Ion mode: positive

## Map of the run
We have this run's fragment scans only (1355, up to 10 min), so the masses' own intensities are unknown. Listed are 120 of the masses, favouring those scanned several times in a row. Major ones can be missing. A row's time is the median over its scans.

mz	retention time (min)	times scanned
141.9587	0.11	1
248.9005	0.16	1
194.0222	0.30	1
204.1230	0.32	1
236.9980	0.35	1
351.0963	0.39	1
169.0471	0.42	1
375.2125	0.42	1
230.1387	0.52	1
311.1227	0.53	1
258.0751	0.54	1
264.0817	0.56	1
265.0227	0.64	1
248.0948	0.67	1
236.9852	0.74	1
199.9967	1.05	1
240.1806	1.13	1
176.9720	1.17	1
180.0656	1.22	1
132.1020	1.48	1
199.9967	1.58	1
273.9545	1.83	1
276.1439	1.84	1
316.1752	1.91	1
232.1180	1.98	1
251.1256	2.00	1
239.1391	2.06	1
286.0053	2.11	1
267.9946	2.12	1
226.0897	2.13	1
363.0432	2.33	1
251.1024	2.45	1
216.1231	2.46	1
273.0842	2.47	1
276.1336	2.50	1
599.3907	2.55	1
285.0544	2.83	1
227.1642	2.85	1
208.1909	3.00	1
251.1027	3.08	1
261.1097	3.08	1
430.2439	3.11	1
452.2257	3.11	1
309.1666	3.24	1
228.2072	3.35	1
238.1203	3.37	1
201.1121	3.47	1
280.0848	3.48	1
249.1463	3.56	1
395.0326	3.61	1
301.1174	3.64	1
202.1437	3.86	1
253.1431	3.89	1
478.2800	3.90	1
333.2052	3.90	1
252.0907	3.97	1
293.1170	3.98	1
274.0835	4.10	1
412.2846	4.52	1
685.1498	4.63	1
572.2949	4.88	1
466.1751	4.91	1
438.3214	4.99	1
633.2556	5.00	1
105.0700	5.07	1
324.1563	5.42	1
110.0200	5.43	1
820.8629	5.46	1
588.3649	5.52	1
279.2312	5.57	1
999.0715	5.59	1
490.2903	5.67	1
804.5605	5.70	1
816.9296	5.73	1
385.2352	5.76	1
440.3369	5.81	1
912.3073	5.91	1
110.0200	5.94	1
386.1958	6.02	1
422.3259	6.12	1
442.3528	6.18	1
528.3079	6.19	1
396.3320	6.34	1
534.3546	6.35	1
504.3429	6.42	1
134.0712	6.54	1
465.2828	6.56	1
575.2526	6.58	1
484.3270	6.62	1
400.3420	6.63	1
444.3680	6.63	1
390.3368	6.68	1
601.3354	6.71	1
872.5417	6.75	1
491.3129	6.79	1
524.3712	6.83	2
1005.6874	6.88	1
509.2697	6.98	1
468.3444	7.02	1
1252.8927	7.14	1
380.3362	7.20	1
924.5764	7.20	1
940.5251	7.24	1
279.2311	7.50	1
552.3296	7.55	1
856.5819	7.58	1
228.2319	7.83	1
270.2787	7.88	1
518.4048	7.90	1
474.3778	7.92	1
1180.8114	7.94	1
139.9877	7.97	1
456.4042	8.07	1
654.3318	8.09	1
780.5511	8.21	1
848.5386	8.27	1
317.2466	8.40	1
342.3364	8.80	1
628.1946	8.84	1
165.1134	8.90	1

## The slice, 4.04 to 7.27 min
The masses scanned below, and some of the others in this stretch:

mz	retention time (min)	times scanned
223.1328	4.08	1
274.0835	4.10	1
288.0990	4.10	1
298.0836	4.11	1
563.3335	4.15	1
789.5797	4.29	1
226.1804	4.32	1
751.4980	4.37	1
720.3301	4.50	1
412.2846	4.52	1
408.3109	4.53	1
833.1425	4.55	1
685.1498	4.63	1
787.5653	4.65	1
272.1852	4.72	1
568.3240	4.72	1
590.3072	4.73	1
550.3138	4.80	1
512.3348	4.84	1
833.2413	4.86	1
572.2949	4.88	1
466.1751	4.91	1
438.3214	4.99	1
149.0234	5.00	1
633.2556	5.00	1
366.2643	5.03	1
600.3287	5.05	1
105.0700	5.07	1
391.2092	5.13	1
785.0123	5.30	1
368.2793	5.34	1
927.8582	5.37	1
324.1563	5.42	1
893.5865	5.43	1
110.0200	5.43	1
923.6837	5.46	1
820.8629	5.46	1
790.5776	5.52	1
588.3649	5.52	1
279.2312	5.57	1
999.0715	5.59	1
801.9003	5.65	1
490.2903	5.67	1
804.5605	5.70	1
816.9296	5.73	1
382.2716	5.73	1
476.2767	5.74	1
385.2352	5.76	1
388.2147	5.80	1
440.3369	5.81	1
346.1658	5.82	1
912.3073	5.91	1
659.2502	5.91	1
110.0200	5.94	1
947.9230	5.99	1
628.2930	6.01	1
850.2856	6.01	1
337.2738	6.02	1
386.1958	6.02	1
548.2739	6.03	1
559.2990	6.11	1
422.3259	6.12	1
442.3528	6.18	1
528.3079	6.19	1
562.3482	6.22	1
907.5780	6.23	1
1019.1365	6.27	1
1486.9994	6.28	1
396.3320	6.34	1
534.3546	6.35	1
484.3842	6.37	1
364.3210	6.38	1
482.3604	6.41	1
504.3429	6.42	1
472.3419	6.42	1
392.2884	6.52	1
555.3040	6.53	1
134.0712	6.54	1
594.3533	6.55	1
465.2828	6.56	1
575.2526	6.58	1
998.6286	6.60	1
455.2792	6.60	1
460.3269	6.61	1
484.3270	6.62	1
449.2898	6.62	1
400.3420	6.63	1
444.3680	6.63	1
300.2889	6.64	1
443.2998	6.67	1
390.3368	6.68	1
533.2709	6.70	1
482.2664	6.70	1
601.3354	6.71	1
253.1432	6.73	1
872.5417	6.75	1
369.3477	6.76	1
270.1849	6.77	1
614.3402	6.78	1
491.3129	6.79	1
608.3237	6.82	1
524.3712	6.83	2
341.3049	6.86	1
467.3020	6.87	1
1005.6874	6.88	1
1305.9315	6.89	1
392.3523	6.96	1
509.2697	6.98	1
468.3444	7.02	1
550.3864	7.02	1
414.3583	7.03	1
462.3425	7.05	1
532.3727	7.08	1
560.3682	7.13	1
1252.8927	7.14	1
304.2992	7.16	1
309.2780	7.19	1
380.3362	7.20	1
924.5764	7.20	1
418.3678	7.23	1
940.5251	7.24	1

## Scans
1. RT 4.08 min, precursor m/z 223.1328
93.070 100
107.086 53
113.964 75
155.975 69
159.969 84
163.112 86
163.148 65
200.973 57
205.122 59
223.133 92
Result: Composition C13H19O3+; not identified further.
Assigned peaks:
93.070 = C7H9+
107.086 = C8H11+
163.112 = C11H15O+ (loss of C2H4O2)
205.122 = C13H17O2+ (loss of H2O)
223.133 = precursor

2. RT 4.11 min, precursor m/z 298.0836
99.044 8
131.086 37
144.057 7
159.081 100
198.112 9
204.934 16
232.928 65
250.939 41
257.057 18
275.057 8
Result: Low-mass fragments fit 131.086 C10H11+, 99.044 C5H7O2+. No confident formula. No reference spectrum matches.

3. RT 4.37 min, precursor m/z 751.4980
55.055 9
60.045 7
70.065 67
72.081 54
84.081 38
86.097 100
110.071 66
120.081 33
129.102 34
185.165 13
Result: Low-mass fragments fit 129.102 C6H13N2O+, 120.081 C8H10N+, 110.071 C5H8N3+, 86.097 C5H12N+, 84.081 C5H10N+, 72.081 C4H10N+, 70.065 C4H8N+, 60.045 C2H6NO+, 55.055 C4H7+. Often a marker: 120.081 (phenylalanine immonium), 110.071 (histidine immonium), 86.097 (leucine or isoleucine immonium); isomers are possible. No confident formula. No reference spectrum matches.

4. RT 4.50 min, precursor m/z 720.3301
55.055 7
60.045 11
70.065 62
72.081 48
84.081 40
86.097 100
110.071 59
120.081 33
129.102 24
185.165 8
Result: Low-mass fragments fit 129.102 C6H13N2O+, 120.081 C8H10N+, 110.071 C5H8N3+, 86.097 C5H12N+, 84.081 C5H10N+, 72.081 C4H10N+, 70.065 C4H8N+, 60.045 C2H6NO+, 55.055 C4H7+. Often a marker: 120.081 (phenylalanine immonium), 110.071 (histidine immonium), 86.097 (leucine or isoleucine immonium); isomers are possible. No confident formula. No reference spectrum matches.

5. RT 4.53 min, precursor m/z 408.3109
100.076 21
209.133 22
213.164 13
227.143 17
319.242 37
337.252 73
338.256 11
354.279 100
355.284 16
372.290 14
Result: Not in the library, but it fragments like glycocholic acid (CC(CCC(O)=NCC(=O)O)C1CCC2C3C(O)CC4CC(O)CCC4(C)C3CC(O)C12C) offset by -58.0055 = -C2H2O2. Formula C24H41NO4, [M+H]+. The scaffold is a hypothesis.
Assigned peaks:
100.076 = C5H10NO+
209.133 = C16H17+
213.164 = C16H21+
319.242 = C24H31+
337.252 = C24H33O+
354.279 = C24H36NO+ (loss of 3 H2O)
372.290 = C24H38NO2+ (loss of 2 H2O)

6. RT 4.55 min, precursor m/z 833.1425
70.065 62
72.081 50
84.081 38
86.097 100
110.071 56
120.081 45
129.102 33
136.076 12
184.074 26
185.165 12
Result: Low-mass fragments fit 136.076 C8H10NO+, 129.102 C6H13N2O+, 120.081 C8H10N+, 110.071 C5H8N3+, 86.097 C5H12N+, 84.081 C5H10N+, 72.081 C4H10N+, 70.065 C4H8N+. Often a marker: 120.081 (phenylalanine immonium), 110.071 (histidine immonium), 84.081 (lysine or pipecolate immonium); isomers are possible. No confident formula. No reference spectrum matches.

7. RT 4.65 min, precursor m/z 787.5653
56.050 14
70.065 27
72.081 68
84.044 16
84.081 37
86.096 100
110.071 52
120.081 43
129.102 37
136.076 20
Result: Low-mass fragments fit 136.076 C8H10NO+, 129.102 C6H13N2O+, 120.081 C8H10N+, 110.071 C5H8N3+, 86.096 C5H12N+, 84.081 C5H10N+, 84.044 C4H6NO+, 72.081 C4H10N+, 70.065 C4H8N+, 56.050 C3H6N+. Often a marker: 136.076 (tyrosine immonium), 120.081 (phenylalanine immonium), 110.071 (histidine immonium); isomers are possible. No confident formula. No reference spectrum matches.

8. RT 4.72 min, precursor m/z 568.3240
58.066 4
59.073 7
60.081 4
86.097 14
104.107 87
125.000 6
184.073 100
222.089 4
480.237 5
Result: A weak lead: PC 18:1;O2, C26H50NO10P, [M+H]+.
Assigned peaks:
58.066 = C3H8N+
60.081 = C3H10N+
86.097 = C5H12N+
104.107 = C5H14NO+
125.000 = C2H6O4P+
184.073 = C5H15NO4P+
222.089 = C8H17NO4P+
480.237 = C21H39NO9P+ (loss of C5H12O)

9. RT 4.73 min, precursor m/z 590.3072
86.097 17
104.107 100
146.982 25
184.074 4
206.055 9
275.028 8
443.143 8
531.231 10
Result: Elutes with scan 8, and together they fit one molecule, C26H50NO10P, as [M+H]+ there and [M+Na]+ here. A weak lead: PC 18:1;O2, C26H50NO10P, [M+Na]+. Another ion of the same compound would help confirm this.
Assigned peaks:
86.097 = C5H12N+
104.107 = C5H14NO+
146.982 = C2H5NaO4P+
206.055 = C5H14NNaO4P+
531.231 = C23H41NaO10P+ (loss of C3H9N)

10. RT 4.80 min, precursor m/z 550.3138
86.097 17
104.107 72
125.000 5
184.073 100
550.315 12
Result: Comes out with scan 8, and the two masses fit one molecule, C26H50NO10P, as [M+H]+ there and [M+H-H2O]+ here. So this ion is probably C26H49NO9P+.
Assigned peaks:
86.097 = C5H12N+
104.107 = C5H14NO+
125.000 = C2H6O4P+
184.073 = C5H15NO4P+
550.315 = precursor

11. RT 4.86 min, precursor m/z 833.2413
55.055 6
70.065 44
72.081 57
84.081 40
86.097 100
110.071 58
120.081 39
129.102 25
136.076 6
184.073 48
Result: Low-mass fragments fit 136.076 C8H10NO+, 120.081 C8H10N+, 110.071 C5H8N3+, 86.097 C5H12N+, 84.081 C5H10N+, 72.081 C4H10N+, 70.065 C4H8N+, 55.055 C4H7+. Often a marker: 120.081 (phenylalanine immonium), 110.071 (histidine immonium), 84.081 (lysine or pipecolate immonium); isomers are possible. No confident formula. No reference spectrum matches.

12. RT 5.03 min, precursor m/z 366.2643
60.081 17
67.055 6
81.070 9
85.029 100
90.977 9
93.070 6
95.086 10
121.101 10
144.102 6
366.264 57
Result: Composition C21H36NO4+; not identified further. Likely class: Fatty Acyls.
Assigned peaks:
60.081 = C3H10N+
67.055 = C5H7+
81.070 = C6H9+
85.029 = C4H5O2+
93.070 = C7H9+
95.086 = C7H11+
121.101 = C9H13+
144.102 = C7H14NO2+
366.264 = precursor

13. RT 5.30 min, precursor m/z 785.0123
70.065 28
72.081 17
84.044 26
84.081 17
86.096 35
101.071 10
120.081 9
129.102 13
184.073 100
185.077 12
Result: Low-mass fragments fit 129.102 C6H13N2O+, 120.081 C8H10N+, 101.071 C4H9N2O+, 86.096 C5H12N+, 84.081 C5H10N+, 84.044 C4H6NO+, 72.081 C4H10N+, 70.065 C4H8N+. Often a marker: 84.081 (lysine or pipecolate immonium), 84.044 (glutamate or glutamine fragment), 70.065 (proline immonium); isomers are possible. No confident formula. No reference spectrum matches.

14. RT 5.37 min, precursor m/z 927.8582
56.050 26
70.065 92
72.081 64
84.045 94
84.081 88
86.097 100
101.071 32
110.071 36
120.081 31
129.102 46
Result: Low-mass fragments fit 129.102 C6H13N2O+, 120.081 C8H10N+, 110.071 C5H8N3+, 101.071 C4H9N2O+, 86.097 C5H12N+, 84.081 C5H10N+, 84.045 C4H6NO+, 72.081 C4H10N+, 70.065 C4H8N+, 56.050 C3H6N+. Often a marker: 120.081 (phenylalanine immonium), 110.071 (histidine immonium), 84.081 (lysine or pipecolate immonium); isomers are possible. No confident formula. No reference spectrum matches.

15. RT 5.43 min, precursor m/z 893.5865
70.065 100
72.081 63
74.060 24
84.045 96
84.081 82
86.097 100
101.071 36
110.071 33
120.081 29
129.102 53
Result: Low-mass fragments fit 129.102 C6H13N2O+, 120.081 C8H10N+, 110.071 C5H8N3+, 101.071 C4H9N2O+, 86.097 C5H12N+, 84.081 C5H10N+, 84.045 C4H6NO+, 74.060 C3H8NO+, 72.081 C4H10N+, 70.065 C4H8N+. Often a marker: 120.081 (phenylalanine immonium), 110.071 (histidine immonium), 84.081 (lysine or pipecolate immonium); isomers are possible. No confident formula. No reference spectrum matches.

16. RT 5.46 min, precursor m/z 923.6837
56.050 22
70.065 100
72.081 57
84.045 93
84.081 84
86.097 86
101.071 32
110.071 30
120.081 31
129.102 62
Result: Low-mass fragments fit 129.102 C6H13N2O+, 120.081 C8H10N+, 110.071 C5H8N3+, 101.071 C4H9N2O+, 86.097 C5H12N+, 84.081 C5H10N+, 84.045 C4H6NO+, 72.081 C4H10N+, 70.065 C4H8N+, 56.050 C3H6N+. Often a marker: 120.081 (phenylalanine immonium), 110.071 (histidine immonium), 86.097 (leucine or isoleucine immonium); isomers are possible. No confident formula. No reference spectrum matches.

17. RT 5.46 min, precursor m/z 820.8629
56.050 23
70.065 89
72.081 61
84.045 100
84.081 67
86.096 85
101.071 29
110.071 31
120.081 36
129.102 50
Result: Low-mass fragments fit 129.102 C6H13N2O+, 120.081 C8H10N+, 110.071 C5H8N3+, 101.071 C4H9N2O+, 86.096 C5H12N+, 84.081 C5H10N+, 84.045 C4H6NO+, 72.081 C4H10N+, 70.065 C4H8N+, 56.050 C3H6N+. Often a marker: 120.081 (phenylalanine immonium), 110.071 (histidine immonium), 84.081 (lysine or pipecolate immonium); isomers are possible. No confident formula. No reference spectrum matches.

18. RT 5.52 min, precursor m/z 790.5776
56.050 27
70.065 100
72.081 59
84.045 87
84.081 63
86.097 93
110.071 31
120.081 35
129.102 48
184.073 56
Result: [M+H]+ of PC O-38:7, C46H80NO7P (rule-based lipid annotation). Sum composition; the individual chains are not resolved.
Assigned peaks:
56.050 = C3H6N+
70.065 = C4H8N+
72.081 = C4H10N+
84.045 = C4H6NO+
84.081 = C5H10N+
86.097 = C5H12N+
120.081 = C8H10N+
184.073 = C5H15NO4P+

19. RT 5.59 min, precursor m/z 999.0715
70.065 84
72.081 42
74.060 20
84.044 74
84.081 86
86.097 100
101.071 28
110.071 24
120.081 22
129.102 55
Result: Low-mass fragments fit 129.102 C6H13N2O+, 120.081 C8H10N+, 110.071 C5H8N3+, 101.071 C4H9N2O+, 86.097 C5H12N+, 84.081 C5H10N+, 84.044 C4H6NO+, 74.060 C3H8NO+, 72.081 C4H10N+, 70.065 C4H8N+. Often a marker: 120.081 (phenylalanine immonium), 110.071 (histidine immonium), 84.081 (lysine or pipecolate immonium); isomers are possible. No confident formula. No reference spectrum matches.

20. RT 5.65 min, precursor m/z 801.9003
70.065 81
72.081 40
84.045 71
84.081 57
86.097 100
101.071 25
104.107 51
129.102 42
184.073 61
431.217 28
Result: Low-mass fragments fit 129.102 C6H13N2O+, 104.107 C5H14NO+, 101.071 C4H9N2O+, 86.097 C5H12N+, 84.081 C5H10N+, 84.045 C4H6NO+, 72.081 C4H10N+, 70.065 C4H8N+. Often a marker: 104.107 (choline), 84.081 (lysine or pipecolate immonium), 84.045 (glutamate or glutamine fragment); isomers are possible. No confident formula. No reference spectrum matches.

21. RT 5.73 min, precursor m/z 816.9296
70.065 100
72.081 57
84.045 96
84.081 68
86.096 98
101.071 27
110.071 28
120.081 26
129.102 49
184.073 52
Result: Low-mass fragments fit 129.102 C6H13N2O+, 120.081 C8H10N+, 110.071 C5H8N3+, 101.071 C4H9N2O+, 86.096 C5H12N+, 84.081 C5H10N+, 84.045 C4H6NO+, 72.081 C4H10N+, 70.065 C4H8N+. Often a marker: 120.081 (phenylalanine immonium), 110.071 (histidine immonium), 84.081 (lysine or pipecolate immonium); isomers are possible. No confident formula. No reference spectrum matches.

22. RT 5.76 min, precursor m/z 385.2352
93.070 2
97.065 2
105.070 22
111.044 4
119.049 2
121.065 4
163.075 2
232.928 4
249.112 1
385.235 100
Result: Composition C22H34NaO4+; not identified further. Another ion of the same compound would help confirm this.
Assigned peaks:
93.070 = C7H9+
97.065 = C6H9O+
105.070 = C8H9+
111.044 = C6H7O2+
119.049 = C8H7O+
121.065 = C8H9O+
163.075 = C10H11O2+
249.112 = C14H17O4+
385.235 = precursor

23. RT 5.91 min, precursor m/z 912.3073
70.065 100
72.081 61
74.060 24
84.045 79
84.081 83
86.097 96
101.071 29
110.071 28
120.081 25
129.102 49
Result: Low-mass fragments fit 120.081 C8H10N+, 110.071 C5H8N3+, 101.071 C4H9N2O+, 86.097 C5H12N+, 84.081 C5H10N+, 84.045 C4H6NO+, 74.060 C3H8NO+, 72.081 C4H10N+, 70.065 C4H8N+. Often a marker: 120.081 (phenylalanine immonium), 110.071 (histidine immonium), 84.081 (lysine or pipecolate immonium); isomers are possible. No confident formula. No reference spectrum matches.

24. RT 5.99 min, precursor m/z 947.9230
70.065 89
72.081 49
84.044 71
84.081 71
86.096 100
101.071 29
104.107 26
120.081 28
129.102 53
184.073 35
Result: Low-mass fragments fit 129.102 C6H13N2O+, 120.081 C8H10N+, 104.107 C5H14NO+, 101.071 C4H9N2O+, 86.096 C5H12N+, 84.081 C5H10N+, 84.044 C4H6NO+, 72.081 C4H10N+, 70.065 C4H8N+. Often a marker: 120.081 (phenylalanine immonium), 104.107 (choline), 84.081 (lysine or pipecolate immonium); isomers are possible. No confident formula. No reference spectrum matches.

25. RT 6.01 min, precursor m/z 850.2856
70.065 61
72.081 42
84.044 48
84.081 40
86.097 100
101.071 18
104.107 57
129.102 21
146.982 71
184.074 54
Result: Low-mass fragments fit 129.102 C6H13N2O+, 104.107 C5H14NO+, 101.071 C4H9N2O+, 86.097 C5H12N+, 84.081 C5H10N+, 84.044 C4H6NO+, 72.081 C4H10N+, 70.065 C4H8N+. Often a marker: 104.107 (choline), 84.081 (lysine or pipecolate immonium), 84.044 (glutamate or glutamine fragment); isomers are possible. No confident formula. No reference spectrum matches.

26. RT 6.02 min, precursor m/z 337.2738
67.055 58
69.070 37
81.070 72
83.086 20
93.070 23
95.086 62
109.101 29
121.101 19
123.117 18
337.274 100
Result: Composition C21H37O3+; not identified further.
Assigned peaks:
67.055 = C5H7+
69.070 = C5H9+
81.070 = C6H9+
83.086 = C6H11+
93.070 = C7H9+
95.086 = C7H11+
109.101 = C8H13+
121.101 = C9H13+
123.117 = C9H15+
337.274 = precursor

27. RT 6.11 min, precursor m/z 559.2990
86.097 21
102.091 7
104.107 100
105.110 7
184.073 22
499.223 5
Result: A weak lead: LPC 18:2, C26H50NO7P, [M+K]+. The selected precursor is its M+1 isotope peak.

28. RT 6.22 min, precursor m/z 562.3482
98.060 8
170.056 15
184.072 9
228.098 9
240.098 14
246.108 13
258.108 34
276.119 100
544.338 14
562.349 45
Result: C30H48N3O7+ fits the precursor's mass; [M+H]+ of C30H47N3O7. Structure not assigned.
Assigned peaks:
98.060 = C5H8NO+
170.056 = C6H8N3O3+
184.072 = C7H10N3O3+
228.098 = C9H14N3O4+
240.098 = C10H14N3O4+
246.108 = C9H16N3O5+
258.108 = C10H16N3O5+
276.119 = C10H18N3O6+
544.338 = C30H46N3O6+ (loss of H2O)
562.349 = precursor

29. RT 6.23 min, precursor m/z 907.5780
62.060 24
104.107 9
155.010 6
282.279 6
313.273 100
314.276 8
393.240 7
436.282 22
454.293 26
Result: Composition C42H89N2O14P2+; not identified further. Likely class: Glycerophospholipids.
Assigned peaks:
62.060 = C2H8NO+
104.107 = C5H14NO+
155.010 = C3H8O5P+
282.279 = C18H36NO+
313.273 = C19H37O3+
436.282 = C21H43NO6P+
454.293 = C21H45NO7P+

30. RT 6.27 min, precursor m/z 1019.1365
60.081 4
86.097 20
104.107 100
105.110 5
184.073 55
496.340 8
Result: Low-mass fragments fit 104.107 C5H14NO+, 86.097 C5H12N+. Often a marker: 104.107 (choline); isomers are possible. No confident formula. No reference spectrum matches.

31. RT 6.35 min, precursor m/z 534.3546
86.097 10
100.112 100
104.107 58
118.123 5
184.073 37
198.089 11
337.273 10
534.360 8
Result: lysophosphatidylcholine; LPC 19:2; C27H52NO7P; [M+H]+. The chain is known only by its carbons and double bonds.
Assigned peaks:
86.097 = C5H12N+
100.112 = C6H14N+
104.107 = C5H14NO+
118.123 = C6H16NO+
184.073 = C5H15NO4P+
198.089 = C6H17NO4P+
337.273 = C21H37O3+
534.360 = precursor

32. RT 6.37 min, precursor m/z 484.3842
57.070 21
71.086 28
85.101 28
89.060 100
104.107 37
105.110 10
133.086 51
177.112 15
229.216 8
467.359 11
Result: Composition C24H54NO8+; not identified further. Likely class: Organooxygen compounds.
Assigned peaks:
57.070 = C4H9+
71.086 = C5H11+
85.101 = C6H13+
89.060 = C4H9O2+
133.086 = C6H13O3+
177.112 = C8H17O4+
229.216 = C14H29O2+
467.359 = C24H51O8+ (loss of NH3)

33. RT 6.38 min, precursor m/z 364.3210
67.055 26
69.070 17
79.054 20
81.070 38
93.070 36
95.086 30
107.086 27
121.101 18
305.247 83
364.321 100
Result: Ion C23H42NO2+, likely [M]+ of C23H42NO2; structure open.
Assigned peaks:
67.055 = C5H7+
69.070 = C5H9+
79.054 = C6H7+
81.070 = C6H9+
93.070 = C7H9+
95.086 = C7H11+
107.086 = C8H11+
121.101 = C9H13+
305.247 = C20H33O2+ (loss of C3H9N)
364.321 = precursor

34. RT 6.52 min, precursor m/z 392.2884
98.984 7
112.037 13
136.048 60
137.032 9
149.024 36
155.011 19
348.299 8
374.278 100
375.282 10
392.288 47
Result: Ion C20H39N3NaO3+, likely [M+Na]+ of C20H39N3O3; structure open.
Assigned peaks:
112.037 = C3H7NNaO2+
136.048 = C4H7N3NaO+
137.032 = C4H6N2NaO2+
149.024 = C8H5O3+
348.299 = C19H39N3NaO+ (loss of CO2)
374.278 = C20H37N3NaO2+ (loss of H2O)
392.288 = precursor

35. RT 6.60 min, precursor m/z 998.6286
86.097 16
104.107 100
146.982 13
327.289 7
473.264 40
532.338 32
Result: Low-mass fragments fit 104.107 C5H14NO+, 86.097 C5H12N+. Often a marker: 104.107 (choline), 86.097 (leucine or isoleucine immonium); isomers are possible. No confident formula. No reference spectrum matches.

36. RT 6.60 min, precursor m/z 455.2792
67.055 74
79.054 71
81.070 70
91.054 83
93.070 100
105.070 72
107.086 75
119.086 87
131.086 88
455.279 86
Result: Composition C28H39O5+; not identified further.
Assigned peaks:
67.055 = C5H7+
79.054 = C6H7+
81.070 = C6H9+
91.054 = C7H7+
93.070 = C7H9+
105.070 = C8H9+
107.086 = C8H11+
119.086 = C9H11+
131.086 = C10H11+
455.279 = precursor

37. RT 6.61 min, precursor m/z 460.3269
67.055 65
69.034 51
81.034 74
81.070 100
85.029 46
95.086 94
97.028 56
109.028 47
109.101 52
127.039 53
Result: A weak lead: FA 18:2 ester of glucose, C24H42O7, [M+NH4]+.
Assigned peaks:
67.055 = C5H7+
69.034 = C4H5O+
81.034 = C5H5O+
81.070 = C6H9+
85.029 = C4H5O2+
95.086 = C7H11+
97.028 = C5H5O2+
109.028 = C6H5O2+
109.101 = C8H13+
127.039 = C6H7O3+

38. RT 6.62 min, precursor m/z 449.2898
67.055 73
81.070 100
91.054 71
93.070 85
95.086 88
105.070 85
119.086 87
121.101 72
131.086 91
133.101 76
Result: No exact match. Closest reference: FA 20:4;O ([M+H-H2O]+ 303.2319), shifted by +146.0579 (+C6H10O4). That gives C26H41O6+. The formula is firmer than the structure.
Assigned peaks:
67.055 = C5H7+
81.070 = C6H9+
91.054 = C7H7+
93.070 = C7H9+
95.086 = C7H11+
105.070 = C8H9+
119.086 = C9H11+
121.101 = C9H13+
131.086 = C10H11+
133.101 = C10H13+

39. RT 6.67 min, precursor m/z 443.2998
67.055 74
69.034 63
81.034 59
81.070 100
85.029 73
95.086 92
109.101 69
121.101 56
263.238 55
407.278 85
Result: Comes out with scan 37, and together they fit one molecule, C24H42O7, as [M+NH4]+ there and [M+H]+ here. The ion is then C24H43O7+.
Assigned peaks:
67.055 = C5H7+
69.034 = C4H5O+
81.034 = C5H5O+
81.070 = C6H9+
85.029 = C4H5O2+
95.086 = C7H11+
109.101 = C8H13+
121.101 = C9H13+
407.278 = C24H39O5+ (loss of 2 H2O)

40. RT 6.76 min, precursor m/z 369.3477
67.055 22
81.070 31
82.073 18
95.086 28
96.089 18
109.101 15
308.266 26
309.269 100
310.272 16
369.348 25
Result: Low-mass fragments fit 109.101 C8H13+, 95.086 C7H11+, 81.070 C6H9+, 67.055 C5H7+. No confident formula. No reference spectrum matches.

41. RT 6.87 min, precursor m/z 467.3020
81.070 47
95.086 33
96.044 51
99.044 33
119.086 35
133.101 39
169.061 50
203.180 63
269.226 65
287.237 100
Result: Composition C26H43O7+; not identified further.
Assigned peaks:
81.070 = C6H9+
95.086 = C7H11+
99.044 = C5H7O2+
119.086 = C9H11+
133.101 = C10H13+
203.180 = C15H23+
269.226 = C20H29+
287.237 = C20H31O+

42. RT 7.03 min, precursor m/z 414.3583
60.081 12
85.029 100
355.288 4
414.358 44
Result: Composition C24H48NO4+; not identified further.
Assigned peaks:
60.081 = C3H10N+
85.029 = C4H5O2+
414.358 = precursor

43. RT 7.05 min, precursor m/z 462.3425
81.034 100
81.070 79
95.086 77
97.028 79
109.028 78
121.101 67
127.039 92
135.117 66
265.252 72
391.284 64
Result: Ion C24H48NO7+, likely [M+NH4]+ of C24H44O7; structure open.
Assigned peaks:
81.034 = C5H5O+
81.070 = C6H9+
95.086 = C7H11+
97.028 = C5H5O2+
109.028 = C6H5O2+
121.101 = C9H13+
127.039 = C6H7O3+
135.117 = C10H15+
265.252 = C18H33O+
391.284 = C24H39O4+

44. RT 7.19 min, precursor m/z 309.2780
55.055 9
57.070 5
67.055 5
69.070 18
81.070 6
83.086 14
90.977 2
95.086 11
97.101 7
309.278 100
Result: Composition C20H37O2+; not identified further.
Assigned peaks:
55.055 = C4H7+
57.070 = C4H9+
67.055 = C5H7+
69.070 = C5H9+
81.070 = C6H9+
83.086 = C6H11+
95.086 = C7H11+
97.101 = C7H13+
309.278 = precursor

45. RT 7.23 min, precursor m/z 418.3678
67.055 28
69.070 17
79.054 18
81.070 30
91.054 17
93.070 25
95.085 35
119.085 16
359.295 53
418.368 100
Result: Composition C27H48NO2+; not identified further. Likely class: Organonitrogen compounds.
Assigned peaks:
67.055 = C5H7+
69.070 = C5H9+
79.054 = C6H7+
81.070 = C6H9+
91.054 = C7H7+
93.070 = C7H9+
95.085 = C7H11+
119.085 = C9H11+
359.295 = C24H39O2+ (loss of C3H9N)
418.368 = precursor

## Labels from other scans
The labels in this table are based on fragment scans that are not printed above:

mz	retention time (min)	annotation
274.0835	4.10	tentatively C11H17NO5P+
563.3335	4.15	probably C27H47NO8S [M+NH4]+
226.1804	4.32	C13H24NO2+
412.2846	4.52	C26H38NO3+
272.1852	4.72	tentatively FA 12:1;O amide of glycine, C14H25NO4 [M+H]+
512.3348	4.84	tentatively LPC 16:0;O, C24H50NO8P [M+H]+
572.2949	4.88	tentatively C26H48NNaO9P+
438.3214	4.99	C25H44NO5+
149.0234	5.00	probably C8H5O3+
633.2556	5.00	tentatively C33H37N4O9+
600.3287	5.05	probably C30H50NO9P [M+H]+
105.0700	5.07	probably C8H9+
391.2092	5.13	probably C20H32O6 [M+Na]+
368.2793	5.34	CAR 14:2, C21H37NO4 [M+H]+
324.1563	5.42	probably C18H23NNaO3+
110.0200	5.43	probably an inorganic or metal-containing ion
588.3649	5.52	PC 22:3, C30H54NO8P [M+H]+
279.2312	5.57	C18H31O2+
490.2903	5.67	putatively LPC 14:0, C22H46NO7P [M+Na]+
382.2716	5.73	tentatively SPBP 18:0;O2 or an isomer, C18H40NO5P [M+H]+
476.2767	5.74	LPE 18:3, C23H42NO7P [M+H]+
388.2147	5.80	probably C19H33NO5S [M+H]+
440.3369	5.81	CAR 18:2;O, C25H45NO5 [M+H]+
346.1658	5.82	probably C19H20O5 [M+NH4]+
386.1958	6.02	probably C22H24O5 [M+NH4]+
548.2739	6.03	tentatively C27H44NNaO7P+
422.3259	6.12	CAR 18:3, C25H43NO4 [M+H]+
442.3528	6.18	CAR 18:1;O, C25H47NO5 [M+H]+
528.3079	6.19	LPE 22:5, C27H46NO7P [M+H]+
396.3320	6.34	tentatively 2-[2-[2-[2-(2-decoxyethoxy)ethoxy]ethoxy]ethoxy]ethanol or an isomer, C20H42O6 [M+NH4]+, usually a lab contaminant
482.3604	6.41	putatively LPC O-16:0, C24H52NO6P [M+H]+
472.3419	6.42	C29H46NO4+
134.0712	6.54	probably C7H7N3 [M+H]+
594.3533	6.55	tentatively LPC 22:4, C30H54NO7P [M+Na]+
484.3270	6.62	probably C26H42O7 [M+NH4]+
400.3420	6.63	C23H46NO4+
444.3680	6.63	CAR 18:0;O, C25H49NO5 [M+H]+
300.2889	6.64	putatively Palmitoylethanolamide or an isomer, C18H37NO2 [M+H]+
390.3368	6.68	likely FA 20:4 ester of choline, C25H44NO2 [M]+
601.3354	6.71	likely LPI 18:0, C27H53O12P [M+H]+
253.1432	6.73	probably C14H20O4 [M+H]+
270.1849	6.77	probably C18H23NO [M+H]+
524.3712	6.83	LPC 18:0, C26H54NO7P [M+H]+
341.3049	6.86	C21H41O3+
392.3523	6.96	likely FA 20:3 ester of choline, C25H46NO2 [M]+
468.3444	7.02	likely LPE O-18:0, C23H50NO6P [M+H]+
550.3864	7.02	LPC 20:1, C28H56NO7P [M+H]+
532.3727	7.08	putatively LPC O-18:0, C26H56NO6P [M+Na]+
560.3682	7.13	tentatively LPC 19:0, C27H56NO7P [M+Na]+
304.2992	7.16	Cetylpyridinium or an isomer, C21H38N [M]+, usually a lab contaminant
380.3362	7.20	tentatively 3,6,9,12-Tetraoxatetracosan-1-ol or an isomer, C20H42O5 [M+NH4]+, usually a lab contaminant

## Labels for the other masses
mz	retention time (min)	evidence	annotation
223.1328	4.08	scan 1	C13H19O3+
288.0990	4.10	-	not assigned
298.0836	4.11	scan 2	not assigned
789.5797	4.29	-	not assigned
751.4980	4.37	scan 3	not assigned
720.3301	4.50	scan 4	not assigned
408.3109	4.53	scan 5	probably C24H41NO4 [M+H]+
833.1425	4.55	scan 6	not assigned
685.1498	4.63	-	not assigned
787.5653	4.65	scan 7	not assigned
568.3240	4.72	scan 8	tentatively PC 18:1;O2, C26H50NO10P [M+H]+
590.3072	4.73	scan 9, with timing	probably [M+Na]+ of the molecule that gives 568.3240 (tentatively PC 18:1;O2)
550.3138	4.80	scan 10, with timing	probably [M+H-H2O]+ of the molecule that gives 568.3240 (tentatively PC 18:1;O2)
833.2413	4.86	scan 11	not assigned
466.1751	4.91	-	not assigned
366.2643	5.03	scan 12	C21H36NO4+
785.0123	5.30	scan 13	not assigned
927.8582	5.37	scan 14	not assigned
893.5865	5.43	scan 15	not assigned
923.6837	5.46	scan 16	not assigned
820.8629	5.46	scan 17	not assigned
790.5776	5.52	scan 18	PC O-38:7, C46H80NO7P [M+H]+
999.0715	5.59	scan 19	not assigned
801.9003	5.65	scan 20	not assigned
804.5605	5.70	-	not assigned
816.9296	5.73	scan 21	not assigned
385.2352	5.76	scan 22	probably C22H34NaO4+
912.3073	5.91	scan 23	not assigned
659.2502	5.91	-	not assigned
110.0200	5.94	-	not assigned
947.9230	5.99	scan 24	not assigned
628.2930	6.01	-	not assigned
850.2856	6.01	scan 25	not assigned
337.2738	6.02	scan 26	C21H37O3+
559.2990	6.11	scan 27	perhaps an isotope peak of C26H50KNO7P+
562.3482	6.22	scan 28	probably C30H47N3O7 [M+H]+
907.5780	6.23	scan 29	C42H89N2O14P2+
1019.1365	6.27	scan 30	not assigned
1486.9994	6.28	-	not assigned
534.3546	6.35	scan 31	LPC 19:2, C27H52NO7P [M+H]+
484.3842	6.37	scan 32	C24H54NO8+, in a PEG-type series, so probably a contaminant
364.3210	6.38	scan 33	probably C23H42NO2 [M]+
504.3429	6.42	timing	probably [M+Na]+ of the molecule that gives 482.3604 (putatively LPC O-16:0)
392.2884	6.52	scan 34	probably C20H39N3O3 [M+Na]+
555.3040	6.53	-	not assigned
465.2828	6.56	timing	probably [M+Na]+ of the molecule that gives 460.3269 (tentatively FA 18:2 ester of glucose)
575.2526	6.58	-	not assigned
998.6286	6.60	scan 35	not assigned
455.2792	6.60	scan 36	C28H39O5+
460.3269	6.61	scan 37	tentatively FA 18:2 ester of glucose, C24H42O7 [M+NH4]+
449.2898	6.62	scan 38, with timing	probably [M+H-H2O]+ of the molecule that gives 484.3270 (C26H42O7)
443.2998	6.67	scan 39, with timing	probably [M+H]+ of the molecule that gives 460.3269 (tentatively FA 18:2 ester of glucose)
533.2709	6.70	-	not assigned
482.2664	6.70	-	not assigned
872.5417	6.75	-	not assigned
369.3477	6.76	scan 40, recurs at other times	not assigned (perhaps background, or a peak's tail)
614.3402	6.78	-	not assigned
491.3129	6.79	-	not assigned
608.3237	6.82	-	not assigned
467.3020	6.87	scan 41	C26H43O7+
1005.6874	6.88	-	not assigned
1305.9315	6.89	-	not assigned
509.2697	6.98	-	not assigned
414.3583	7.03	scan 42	C24H48NO4+
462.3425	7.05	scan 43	probably C24H44O7 [M+NH4]+
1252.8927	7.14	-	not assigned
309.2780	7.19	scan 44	C20H37O2+
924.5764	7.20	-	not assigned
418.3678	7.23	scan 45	C27H48NO2+
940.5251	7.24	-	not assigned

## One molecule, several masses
- At 4.72 min, 3 masses probably come from one molecule, tentatively PC 18:1;O2 (C26H50NO10P): 568.3240 [M+H]+, 590.3072 [M+Na]+ and 550.3138 [M+H-H2O]+.
- At 6.41 min, 2 masses probably come from one molecule, putatively LPC O-16:0 (C24H52NO6P): 482.3604 [M+H]+ and 504.3429 [M+Na]+.
- At 6.61 min, 3 masses probably come from one molecule, tentatively FA 18:2 ester of glucose (C24H42O7): 460.3269 [M+NH4]+, 443.2998 [M+H]+ and 465.2828 [M+Na]+.
- At 6.62 min, 2 masses probably come from one molecule, C26H42O7: 484.3270 [M+NH4]+ and 449.2898 [M+H-H2O]+.